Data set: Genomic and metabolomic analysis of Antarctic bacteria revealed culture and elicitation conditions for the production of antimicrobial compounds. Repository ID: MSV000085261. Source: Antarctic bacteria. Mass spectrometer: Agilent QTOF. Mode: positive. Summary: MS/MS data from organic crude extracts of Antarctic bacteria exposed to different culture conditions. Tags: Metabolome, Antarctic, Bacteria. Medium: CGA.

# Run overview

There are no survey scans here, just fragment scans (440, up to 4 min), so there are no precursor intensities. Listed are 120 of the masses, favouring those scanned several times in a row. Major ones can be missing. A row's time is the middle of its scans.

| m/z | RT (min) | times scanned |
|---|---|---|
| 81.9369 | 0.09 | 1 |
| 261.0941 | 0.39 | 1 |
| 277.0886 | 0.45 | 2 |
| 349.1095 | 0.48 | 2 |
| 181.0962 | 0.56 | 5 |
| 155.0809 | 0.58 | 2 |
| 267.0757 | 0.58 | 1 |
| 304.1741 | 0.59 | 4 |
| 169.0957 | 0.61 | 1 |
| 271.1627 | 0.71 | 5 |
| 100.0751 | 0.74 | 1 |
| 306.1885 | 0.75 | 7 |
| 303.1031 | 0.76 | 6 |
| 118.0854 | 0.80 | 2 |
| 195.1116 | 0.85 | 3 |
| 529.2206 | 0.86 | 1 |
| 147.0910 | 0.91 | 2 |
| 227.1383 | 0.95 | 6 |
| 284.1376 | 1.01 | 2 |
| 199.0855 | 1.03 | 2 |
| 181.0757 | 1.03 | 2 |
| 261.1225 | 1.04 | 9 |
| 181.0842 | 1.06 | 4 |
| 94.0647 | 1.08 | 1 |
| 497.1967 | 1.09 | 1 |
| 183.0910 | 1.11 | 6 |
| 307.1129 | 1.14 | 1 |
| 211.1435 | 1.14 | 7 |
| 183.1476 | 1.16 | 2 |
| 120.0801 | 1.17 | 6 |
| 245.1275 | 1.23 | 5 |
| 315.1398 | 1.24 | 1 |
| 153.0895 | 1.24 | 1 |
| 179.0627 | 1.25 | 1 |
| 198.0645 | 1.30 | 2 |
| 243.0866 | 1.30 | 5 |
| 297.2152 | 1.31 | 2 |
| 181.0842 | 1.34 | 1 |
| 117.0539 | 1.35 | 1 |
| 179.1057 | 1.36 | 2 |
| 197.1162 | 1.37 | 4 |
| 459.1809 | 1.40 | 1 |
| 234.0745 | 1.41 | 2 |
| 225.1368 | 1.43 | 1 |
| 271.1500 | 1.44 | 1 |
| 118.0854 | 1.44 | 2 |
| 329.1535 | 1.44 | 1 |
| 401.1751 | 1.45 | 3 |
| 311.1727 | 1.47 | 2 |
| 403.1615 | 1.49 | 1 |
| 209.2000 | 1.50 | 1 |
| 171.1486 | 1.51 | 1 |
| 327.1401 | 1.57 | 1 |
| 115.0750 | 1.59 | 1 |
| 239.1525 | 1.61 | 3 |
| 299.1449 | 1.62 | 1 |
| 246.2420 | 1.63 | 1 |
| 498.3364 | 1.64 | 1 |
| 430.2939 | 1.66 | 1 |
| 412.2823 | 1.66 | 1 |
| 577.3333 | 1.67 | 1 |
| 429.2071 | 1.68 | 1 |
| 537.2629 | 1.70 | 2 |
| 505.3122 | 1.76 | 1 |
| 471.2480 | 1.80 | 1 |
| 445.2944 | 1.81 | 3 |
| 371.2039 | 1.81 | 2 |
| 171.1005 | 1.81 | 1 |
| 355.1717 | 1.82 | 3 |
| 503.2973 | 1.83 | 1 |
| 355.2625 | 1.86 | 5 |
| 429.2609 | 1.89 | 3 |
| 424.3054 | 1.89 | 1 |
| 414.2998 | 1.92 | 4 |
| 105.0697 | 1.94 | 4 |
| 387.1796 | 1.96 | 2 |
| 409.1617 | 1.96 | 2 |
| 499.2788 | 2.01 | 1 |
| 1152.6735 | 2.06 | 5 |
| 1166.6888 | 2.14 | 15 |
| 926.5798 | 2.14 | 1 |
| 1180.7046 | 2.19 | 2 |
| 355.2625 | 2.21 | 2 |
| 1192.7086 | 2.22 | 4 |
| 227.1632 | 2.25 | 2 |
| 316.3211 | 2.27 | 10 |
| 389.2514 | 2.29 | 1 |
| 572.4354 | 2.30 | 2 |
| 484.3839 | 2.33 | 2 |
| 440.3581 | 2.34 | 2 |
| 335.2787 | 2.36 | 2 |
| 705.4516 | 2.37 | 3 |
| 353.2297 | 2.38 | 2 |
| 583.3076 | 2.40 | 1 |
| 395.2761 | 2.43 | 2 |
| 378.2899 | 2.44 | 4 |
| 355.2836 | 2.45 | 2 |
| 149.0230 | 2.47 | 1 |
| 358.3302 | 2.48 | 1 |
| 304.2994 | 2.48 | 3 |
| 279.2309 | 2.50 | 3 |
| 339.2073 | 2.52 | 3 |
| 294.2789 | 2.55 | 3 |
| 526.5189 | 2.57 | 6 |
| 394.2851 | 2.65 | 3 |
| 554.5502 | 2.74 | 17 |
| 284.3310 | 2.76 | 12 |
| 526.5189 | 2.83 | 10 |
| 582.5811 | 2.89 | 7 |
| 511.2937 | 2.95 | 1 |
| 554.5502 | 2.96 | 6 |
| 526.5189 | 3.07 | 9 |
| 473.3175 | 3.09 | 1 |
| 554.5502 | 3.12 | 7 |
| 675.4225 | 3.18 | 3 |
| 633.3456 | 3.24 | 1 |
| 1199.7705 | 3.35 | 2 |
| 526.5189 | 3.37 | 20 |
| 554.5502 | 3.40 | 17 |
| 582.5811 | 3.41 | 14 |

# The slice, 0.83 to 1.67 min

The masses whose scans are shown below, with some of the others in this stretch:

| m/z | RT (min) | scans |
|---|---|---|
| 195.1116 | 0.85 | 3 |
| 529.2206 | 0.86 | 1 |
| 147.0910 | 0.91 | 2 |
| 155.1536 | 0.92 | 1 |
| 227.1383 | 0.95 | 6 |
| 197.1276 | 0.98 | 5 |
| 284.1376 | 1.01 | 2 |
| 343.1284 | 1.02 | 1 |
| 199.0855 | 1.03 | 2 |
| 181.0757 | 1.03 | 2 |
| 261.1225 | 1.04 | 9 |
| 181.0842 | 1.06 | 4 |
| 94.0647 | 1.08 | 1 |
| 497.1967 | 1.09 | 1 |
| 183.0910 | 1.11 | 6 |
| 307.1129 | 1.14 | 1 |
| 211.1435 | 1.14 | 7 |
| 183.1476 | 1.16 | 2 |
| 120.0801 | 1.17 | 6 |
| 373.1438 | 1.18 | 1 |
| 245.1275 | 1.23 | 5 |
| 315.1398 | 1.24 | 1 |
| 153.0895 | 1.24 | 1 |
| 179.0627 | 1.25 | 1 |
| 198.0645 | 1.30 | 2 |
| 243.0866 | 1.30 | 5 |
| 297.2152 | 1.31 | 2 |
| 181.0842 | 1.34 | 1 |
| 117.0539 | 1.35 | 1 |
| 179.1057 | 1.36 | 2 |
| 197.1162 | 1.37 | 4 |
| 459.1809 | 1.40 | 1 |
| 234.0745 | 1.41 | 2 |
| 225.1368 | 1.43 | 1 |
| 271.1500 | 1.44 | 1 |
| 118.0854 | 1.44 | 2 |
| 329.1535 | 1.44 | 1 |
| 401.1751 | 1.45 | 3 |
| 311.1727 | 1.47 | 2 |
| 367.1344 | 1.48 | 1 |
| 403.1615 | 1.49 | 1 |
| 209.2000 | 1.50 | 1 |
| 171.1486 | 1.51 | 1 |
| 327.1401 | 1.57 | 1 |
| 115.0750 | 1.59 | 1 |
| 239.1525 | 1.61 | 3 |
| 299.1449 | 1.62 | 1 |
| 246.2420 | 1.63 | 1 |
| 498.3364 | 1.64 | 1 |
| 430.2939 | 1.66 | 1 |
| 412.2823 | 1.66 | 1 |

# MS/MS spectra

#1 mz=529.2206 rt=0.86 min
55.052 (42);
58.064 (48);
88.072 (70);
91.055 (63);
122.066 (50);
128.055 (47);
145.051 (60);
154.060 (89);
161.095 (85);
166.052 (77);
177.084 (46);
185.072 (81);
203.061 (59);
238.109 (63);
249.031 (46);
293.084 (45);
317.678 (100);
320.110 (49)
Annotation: Low-mass fragments fit 58.064 C3H8N+, 55.052 C4H7+. Formula: undetermined. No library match.

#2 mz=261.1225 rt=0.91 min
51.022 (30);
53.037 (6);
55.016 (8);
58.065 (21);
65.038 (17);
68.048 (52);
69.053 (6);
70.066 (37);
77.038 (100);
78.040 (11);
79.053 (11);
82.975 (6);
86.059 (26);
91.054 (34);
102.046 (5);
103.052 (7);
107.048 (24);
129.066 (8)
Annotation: Tentatively cyclo(tyrosyl-prolyl), O=C1NC(Cc2ccc(O)cc2)C(=O)N2CCCC12 or a related isomer (C14H16N2O3, [M+H]+). Estimated probability 0.63. Class: Carboxylic acids and derivatives.
Annotated peaks:
129.066 C5H9N2O2+
107.048 C7H7O+
91.054 C7H7+
86.059 C4H8NO+
79.053 C6H7+
77.038 C6H5+
70.066 C4H8N+
68.048 C4H6N+
65.038 C5H5+
58.065 C3H8N+
55.016 C3H3O+
53.037 C4H5+
51.022 C4H3+

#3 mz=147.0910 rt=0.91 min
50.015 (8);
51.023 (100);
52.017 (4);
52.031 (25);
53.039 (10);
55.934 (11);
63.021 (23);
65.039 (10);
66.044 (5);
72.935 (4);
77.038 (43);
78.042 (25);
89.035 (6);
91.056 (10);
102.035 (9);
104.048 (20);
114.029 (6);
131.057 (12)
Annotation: Likely Dimethylbenzimidazole, Cc1cc2nc[nH]c2cc1C (C9H10N2, [M+H]+). Estimated probability 0.72.
Annotated peaks:
104.048 C7H6N+ (loss of C2H5N)
77.038 C6H5+ phenyl
65.039 C5H5+ (loss of C4H6N2)
63.021 C5H3+ (loss of C4H8N2)
53.039 C4H5+ (loss of C5H6N2)
51.023 C4H3+ (loss of C5H8N2)
Chance of each structure for C9H10N2 [M+H]+:
Dimethylbenzimidazole, Cc1cc2nc[nH]c2cc1C: 0.72
something else: 0.28

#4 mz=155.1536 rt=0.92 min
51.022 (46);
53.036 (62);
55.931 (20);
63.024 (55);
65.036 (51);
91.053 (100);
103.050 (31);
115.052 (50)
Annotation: Ion formula C9H19N2+; adduct and structure open. This scan alone may not settle the call. Some main peaks are unassigned, so the spectrum may be mixed.

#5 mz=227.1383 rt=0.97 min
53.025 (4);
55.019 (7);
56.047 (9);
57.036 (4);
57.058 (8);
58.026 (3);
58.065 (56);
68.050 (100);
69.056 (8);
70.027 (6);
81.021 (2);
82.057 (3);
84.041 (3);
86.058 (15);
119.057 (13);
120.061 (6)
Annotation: Tentatively cyclo(L-Leu-L-4-Hyp), CC(C)CC1NC(=O)C2CC(O)CN2C1=O or a related isomer (C11H18N2O3, [M+H]+). Estimated probability 0.60. Class: Carboxylic acids and derivatives.
Annotated peaks:
86.058 C4H8NO+
70.027 C3H4NO+
68.050 C4H6N+
58.065 C3H8N+
Chance of each structure for C11H18N2O3 [M+H]+:
cyclo(L-Leu-L-4-Hyp), CC(C)CC1NC(=O)C2CC(O)CN2C1=O: 0.22
CC(C)CC1NC(=O)C2C(O)CCN2C1=O: 0.06
CCC(C)C1NC(=O)C2CC(O)CN2C1=O: 0.04
CCC(C)C1NC(=O)C2C(O)CCN2C1=O: 0.04
something else: 0.64

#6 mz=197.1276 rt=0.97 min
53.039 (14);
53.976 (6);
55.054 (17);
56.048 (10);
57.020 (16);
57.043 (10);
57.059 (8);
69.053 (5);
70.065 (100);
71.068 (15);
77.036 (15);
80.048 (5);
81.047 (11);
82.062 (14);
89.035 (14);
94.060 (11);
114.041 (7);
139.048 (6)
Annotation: C10H17N2O2+; most likely C10H16N2O2 as [M+H]+. No structure assigned. Estimated probability 0.81.
Annotated peaks:
139.048 C6H7N2O2+ (loss of C4H10)
89.035 C2H5N2O2+
70.065 C4H8N+
57.043 C2H5N2+
56.048 C3H6N+
55.054 C4H7+
53.039 C4H5+

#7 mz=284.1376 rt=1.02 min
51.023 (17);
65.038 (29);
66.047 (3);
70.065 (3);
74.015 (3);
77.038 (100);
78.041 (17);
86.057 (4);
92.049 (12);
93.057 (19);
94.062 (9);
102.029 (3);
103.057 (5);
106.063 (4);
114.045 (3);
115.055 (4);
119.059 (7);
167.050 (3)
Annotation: C16H18N3O2+; most likely C16H17N3O2 as [M+H]+. No structure assigned. Estimated probability 0.94.
Annotated peaks:
119.059 C7H7N2+
92.049 C6H6N+
77.038 C6H5+
65.038 C5H5+
51.023 C4H3+
Chance of each structure for C16H17N3O2 [M+H]+:
CCN(C(=O)ON=C(N)c1ccccc1)c1ccccc1 (in silico): 0.08
ethyl 2-(N-phenyldiazenylanilino)acetate, CCOC(=O)CN(N=Nc1ccccc1)c1ccccc1: 0.04
something else: 0.88

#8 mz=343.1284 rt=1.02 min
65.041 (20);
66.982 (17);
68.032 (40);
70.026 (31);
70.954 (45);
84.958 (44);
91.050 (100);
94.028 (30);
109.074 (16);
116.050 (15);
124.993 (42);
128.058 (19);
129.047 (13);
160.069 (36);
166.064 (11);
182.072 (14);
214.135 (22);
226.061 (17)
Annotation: Best ion formula, uncertain: C16H20N2NaO5+. This ion alone may not settle the call. Estimated probability 0.57.
Annotated peaks:
166.064 C12H8N+
116.050 C8H6N+
94.028 C5H4NO+
70.026 CH5NNaO+

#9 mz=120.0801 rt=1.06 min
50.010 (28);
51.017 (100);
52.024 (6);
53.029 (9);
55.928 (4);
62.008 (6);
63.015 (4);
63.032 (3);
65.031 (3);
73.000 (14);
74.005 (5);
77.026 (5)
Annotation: Best ion formula, uncertain: C8H10N+. Some main peaks are unassigned, so the spectrum may be mixed.

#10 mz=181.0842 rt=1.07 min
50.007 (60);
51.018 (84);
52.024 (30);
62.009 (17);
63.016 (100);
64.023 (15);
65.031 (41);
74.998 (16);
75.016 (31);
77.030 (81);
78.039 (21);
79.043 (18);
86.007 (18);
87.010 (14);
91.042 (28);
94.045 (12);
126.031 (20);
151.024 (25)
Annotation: Best ion formula, uncertain: C10H13O3+. Some main peaks are unassigned, so the spectrum may be mixed.

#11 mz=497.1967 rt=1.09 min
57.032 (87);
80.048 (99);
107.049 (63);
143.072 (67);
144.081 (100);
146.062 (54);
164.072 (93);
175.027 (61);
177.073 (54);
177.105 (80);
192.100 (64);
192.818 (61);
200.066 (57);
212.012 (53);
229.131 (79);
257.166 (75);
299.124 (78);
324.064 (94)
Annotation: Low-mass fragments fit 144.081 C10H10N+, 57.032 C3H5O+. Formula: undetermined. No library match.

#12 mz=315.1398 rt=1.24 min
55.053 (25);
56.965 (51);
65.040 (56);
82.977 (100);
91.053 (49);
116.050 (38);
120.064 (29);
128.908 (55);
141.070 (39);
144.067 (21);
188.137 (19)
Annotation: Low-mass fragments fit 141.070 C11H9+, 120.064 C4H10NO3+, 116.050 C8H6N+, 65.040 C5H5+, 55.053 C4H7+. Formula: undetermined. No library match.

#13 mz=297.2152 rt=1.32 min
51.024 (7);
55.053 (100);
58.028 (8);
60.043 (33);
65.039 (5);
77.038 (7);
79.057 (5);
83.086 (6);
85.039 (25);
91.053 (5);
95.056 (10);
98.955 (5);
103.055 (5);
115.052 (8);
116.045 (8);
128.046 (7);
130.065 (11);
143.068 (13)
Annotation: Low-mass fragments fit 85.039 C3H5N2O+, 83.086 C6H11+, 60.043 C2H6NO+, 58.028 C2H4NO+, 55.053 C4H7+, 51.024 C4H3+. Tentative formulas, best first: C16H29N2O3+, score 0.47. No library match.

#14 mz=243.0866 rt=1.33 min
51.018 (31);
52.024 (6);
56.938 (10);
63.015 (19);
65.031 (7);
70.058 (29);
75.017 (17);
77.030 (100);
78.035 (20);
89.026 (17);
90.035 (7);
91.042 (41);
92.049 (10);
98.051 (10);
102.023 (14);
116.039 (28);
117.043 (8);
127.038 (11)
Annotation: Best ion formula, uncertain: C12H11N4O2+. This scan alone may not settle the call. Some main peaks are unassigned, so the spectrum may be mixed.

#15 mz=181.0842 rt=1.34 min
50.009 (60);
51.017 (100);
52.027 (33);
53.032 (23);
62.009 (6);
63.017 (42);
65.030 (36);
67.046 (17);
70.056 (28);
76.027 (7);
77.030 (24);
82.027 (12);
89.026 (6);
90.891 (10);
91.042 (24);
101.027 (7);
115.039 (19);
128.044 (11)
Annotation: Best ion formula, uncertain: C10H13O3+. Some main peaks are unassigned, so the spectrum may be mixed.

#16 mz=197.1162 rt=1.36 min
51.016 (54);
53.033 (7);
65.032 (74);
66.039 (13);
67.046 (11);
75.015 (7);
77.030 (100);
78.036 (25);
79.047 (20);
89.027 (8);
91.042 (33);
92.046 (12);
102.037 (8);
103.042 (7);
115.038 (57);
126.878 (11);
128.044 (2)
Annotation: Ion formula C11H17O3+; adduct and structure open. This scan alone may not settle the call. Some main peaks are unassigned, so the spectrum may be mixed.

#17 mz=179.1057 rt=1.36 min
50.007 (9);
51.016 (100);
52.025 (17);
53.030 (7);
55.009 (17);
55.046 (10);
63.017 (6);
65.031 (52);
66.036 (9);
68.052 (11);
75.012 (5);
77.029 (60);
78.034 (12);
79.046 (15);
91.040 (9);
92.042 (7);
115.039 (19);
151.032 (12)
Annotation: Best ion formula, uncertain: C11H15O2+. This scan alone may not settle the call. Some main peaks are unassigned, so the spectrum may be mixed.

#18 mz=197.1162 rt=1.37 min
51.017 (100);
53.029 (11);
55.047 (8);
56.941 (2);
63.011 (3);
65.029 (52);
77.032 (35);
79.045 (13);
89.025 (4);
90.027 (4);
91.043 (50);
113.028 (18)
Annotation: Ion formula C11H17O3+; adduct and structure open. This scan alone may not settle the call. Some main peaks are unassigned, so the spectrum may be mixed.

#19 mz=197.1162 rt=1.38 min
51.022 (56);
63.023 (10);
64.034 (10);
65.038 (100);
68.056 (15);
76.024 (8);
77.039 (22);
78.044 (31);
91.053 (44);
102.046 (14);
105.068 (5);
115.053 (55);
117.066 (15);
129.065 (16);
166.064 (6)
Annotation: C11H17O3+; most likely C11H16O3 as [M+H]+. No structure assigned. Estimated probability 0.81.
Annotated peaks:
115.053 C9H7+
91.053 C7H7+
77.039 C6H5+
65.038 C5H5+
63.023 C5H3+
51.022 C4H3+

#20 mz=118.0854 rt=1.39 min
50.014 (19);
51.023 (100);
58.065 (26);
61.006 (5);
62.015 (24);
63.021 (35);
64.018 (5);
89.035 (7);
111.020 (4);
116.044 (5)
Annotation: Best ion formula, uncertain: C5H12NO2+. Estimated probability 0.67. Class: Carboxylic acids and derivatives.
Annotated peaks:
58.065 C3H8N+ (loss of C2H4O2)
51.023 C4H3+

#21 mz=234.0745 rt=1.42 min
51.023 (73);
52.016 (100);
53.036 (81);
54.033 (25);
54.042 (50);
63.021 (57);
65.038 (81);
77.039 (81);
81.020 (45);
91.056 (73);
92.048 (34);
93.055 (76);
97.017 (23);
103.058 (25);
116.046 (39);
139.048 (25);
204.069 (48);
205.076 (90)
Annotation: Losses from the precursor: C2H8NO4P to 93.055. Low-mass fragments fit 77.039 C6H5+, 54.033 C3H4N+, 52.016 C3H2N+, 51.023 C4H3+. Formula: undetermined. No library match.

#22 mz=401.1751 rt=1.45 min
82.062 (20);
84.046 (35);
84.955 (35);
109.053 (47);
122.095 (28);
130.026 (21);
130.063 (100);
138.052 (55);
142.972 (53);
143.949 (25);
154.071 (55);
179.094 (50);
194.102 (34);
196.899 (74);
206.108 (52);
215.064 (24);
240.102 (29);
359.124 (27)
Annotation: Low-mass fragments fit 84.046 C4H6NO+. Possible markers: 84.046 (glutamate or glutamine fragment). Formula: undetermined. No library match.

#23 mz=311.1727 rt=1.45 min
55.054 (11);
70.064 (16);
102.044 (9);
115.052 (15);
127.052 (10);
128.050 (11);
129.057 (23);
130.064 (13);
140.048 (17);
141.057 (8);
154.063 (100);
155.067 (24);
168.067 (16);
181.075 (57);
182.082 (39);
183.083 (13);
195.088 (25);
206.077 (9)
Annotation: C19H23N2O2+; most likely C19H22N2O2 as [M+H]+. No structure assigned. Estimated probability 0.76.
Annotated peaks:
181.075 C12H9N2+
140.048 C10H6N+
130.064 C9H8N+
128.050 C9H6N+
115.052 C9H7+
70.064 C4H8N+
55.054 C4H7+
Chance of each structure for C19H22N2O2 [M+H]+:
O=C(O)CCCCCCCc1nccc2c1[nH]c1ccccc12 (in silico): 0.08
CC(C)(O)C1CCC(Cc2nccc3c2[nH]c2ccccc23)O1: 0.06
n-pentyl beta-carboline-1-propionate, CCCCCOC(=O)CCc1nccc2c1[nH]c1ccccc12: 0.06
something else: 0.80

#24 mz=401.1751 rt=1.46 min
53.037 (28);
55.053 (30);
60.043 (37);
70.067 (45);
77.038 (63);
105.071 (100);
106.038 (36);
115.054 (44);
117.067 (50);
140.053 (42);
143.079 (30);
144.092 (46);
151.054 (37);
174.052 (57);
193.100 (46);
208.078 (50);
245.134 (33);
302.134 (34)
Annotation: Low-mass fragments fit 55.053 C4H7+. Formula: undetermined. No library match.

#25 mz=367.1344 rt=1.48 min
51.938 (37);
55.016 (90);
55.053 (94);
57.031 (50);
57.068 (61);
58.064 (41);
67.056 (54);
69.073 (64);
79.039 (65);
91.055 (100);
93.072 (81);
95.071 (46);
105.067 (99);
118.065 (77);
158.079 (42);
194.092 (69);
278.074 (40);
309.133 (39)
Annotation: Low-mass fragments fit 118.065 C8H8N+, 79.039 C2H7O3+, 58.064 C3H8N+, 57.068 C4H9+, 55.053 C4H7+, 55.016 C3H3O+. Formula: undetermined. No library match.

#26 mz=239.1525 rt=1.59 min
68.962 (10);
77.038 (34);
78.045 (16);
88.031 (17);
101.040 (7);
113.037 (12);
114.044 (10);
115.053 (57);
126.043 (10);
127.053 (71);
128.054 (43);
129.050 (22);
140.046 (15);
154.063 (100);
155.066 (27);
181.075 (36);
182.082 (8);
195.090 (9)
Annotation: Best ion formula, uncertain: C16H19N2+. Estimated probability 0.66.
Annotated peaks:
195.090 C13H11N2+ (loss of C3H8)
181.075 C12H9N2+ (loss of C4H10)
127.053 C10H7+
115.053 C9H7+
113.037 C9H5+
101.040 C8H5+
77.038 C6H5+

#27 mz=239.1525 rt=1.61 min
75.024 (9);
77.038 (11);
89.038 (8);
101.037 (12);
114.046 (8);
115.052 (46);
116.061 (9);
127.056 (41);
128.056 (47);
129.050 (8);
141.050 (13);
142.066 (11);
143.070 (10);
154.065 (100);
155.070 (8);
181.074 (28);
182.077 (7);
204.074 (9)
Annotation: Best ion formula, uncertain: C16H19N2+. This scan alone may not settle the call. Estimated probability 0.81.
Annotated peaks:
181.074 C12H9N2+ (loss of C4H10)
154.065 C11H8N+ (loss of C5H11N)
142.066 C10H8N+ (loss of C6H11N)
101.037 C8H5+
89.038 C7H5+
77.038 C6H5+

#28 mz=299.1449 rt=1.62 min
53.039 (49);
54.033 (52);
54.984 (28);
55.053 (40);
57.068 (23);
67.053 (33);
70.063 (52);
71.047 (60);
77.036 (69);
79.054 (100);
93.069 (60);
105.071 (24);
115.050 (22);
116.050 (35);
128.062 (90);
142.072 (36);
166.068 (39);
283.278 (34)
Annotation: Low-mass fragments fit 79.054 C6H7+, 70.063 C4H8N+, 57.068 C4H9+, 55.053 C4H7+, 54.033 C3H4N+, 53.039 C4H5+. Possible markers: 70.063 (proline immonium). Formula: undetermined. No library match.

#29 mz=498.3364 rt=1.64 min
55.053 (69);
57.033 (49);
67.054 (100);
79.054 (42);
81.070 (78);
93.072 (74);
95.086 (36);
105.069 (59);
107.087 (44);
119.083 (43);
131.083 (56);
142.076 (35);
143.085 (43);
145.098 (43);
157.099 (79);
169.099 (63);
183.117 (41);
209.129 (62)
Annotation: Low-mass fragments fit 143.085 C11H11+, 107.087 C8H11+, 95.086 C7H11+, 79.054 C6H7+, 57.033 C3H5O+, 55.053 C4H7+. Formula: undetermined. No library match.

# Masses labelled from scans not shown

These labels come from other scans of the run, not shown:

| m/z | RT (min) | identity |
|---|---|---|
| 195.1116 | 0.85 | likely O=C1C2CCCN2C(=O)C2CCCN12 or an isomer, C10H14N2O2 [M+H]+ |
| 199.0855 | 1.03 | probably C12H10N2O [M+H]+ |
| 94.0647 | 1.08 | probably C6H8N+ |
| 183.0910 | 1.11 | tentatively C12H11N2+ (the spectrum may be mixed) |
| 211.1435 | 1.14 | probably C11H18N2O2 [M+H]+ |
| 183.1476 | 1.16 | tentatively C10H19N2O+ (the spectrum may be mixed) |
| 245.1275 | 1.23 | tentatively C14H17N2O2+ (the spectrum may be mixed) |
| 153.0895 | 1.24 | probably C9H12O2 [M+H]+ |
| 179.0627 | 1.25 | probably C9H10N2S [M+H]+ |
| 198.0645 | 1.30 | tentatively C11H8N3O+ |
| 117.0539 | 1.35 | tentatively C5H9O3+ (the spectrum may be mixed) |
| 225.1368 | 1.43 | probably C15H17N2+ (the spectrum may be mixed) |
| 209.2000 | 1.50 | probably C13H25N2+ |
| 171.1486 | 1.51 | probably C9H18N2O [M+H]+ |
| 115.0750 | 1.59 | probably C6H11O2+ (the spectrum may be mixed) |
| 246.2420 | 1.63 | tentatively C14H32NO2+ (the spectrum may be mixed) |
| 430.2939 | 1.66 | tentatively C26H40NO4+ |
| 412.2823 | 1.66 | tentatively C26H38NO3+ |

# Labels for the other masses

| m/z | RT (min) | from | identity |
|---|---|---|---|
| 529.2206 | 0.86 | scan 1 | unknown |
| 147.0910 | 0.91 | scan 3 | likely Dimethylbenzimidazole, C9H10N2 [M+H]+ |
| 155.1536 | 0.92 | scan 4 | probably C9H19N2+ (the spectrum may be mixed) |
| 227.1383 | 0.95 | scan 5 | tentatively cyclo(L-Leu-L-4-Hyp) or an isomer, C11H18N2O3 [M+H]+ |
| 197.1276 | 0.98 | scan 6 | probably C10H16N2O2 [M+H]+ |
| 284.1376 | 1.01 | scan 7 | probably C16H17N3O2 [M+H]+ |
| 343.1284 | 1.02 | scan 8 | tentatively C16H20N2NaO5+ |
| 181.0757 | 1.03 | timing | probably [M+H-H2O]+ of the molecule that gives 199.0855 (C12H10N2O) |
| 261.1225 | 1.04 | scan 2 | tentatively cyclo(tyrosyl-prolyl) or an isomer, C14H16N2O3 [M+H]+ |
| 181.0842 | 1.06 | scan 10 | tentatively C10H13O3+ (the spectrum may be mixed) |
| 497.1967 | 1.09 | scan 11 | unknown |
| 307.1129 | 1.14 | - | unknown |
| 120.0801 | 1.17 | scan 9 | tentatively C8H10N+ (the spectrum may be mixed) |
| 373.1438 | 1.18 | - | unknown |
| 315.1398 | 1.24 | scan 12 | unknown |
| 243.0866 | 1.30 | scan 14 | tentatively C12H11N4O2+ (the spectrum may be mixed) |
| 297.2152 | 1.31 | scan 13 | unknown |
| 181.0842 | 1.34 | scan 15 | tentatively C10H13O3+ (the spectrum may be mixed) |
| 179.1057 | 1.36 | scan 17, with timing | probably [M+H-H2O]+ of the molecule that gives 197.1162 (C11H16O3) |
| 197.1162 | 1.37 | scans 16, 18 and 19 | probably C11H16O3 [M+H]+ |
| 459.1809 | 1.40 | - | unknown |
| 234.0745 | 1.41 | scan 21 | unknown |
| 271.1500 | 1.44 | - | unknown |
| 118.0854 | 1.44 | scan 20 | tentatively C5H12NO2+ |
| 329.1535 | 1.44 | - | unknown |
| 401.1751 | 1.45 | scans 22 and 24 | unknown |
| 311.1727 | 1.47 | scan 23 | probably C19H22N2O2 [M+H]+ |
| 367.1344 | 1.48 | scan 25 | unknown |
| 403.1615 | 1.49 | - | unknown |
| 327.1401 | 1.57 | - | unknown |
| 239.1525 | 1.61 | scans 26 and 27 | tentatively C16H19N2+ |
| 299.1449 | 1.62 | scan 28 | unknown |
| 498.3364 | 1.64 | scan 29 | unknown |

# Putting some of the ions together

- At 1.03 min, 2 masses probably come from one molecule, C12H10N2O: 199.0855 [M+H]+ and 181.0757 [M+H-H2O]+.
- At 1.37 min, 2 masses probably come from one molecule, C11H16O3: 197.1162 [M+H]+ and 179.1057 [M+H-H2O]+.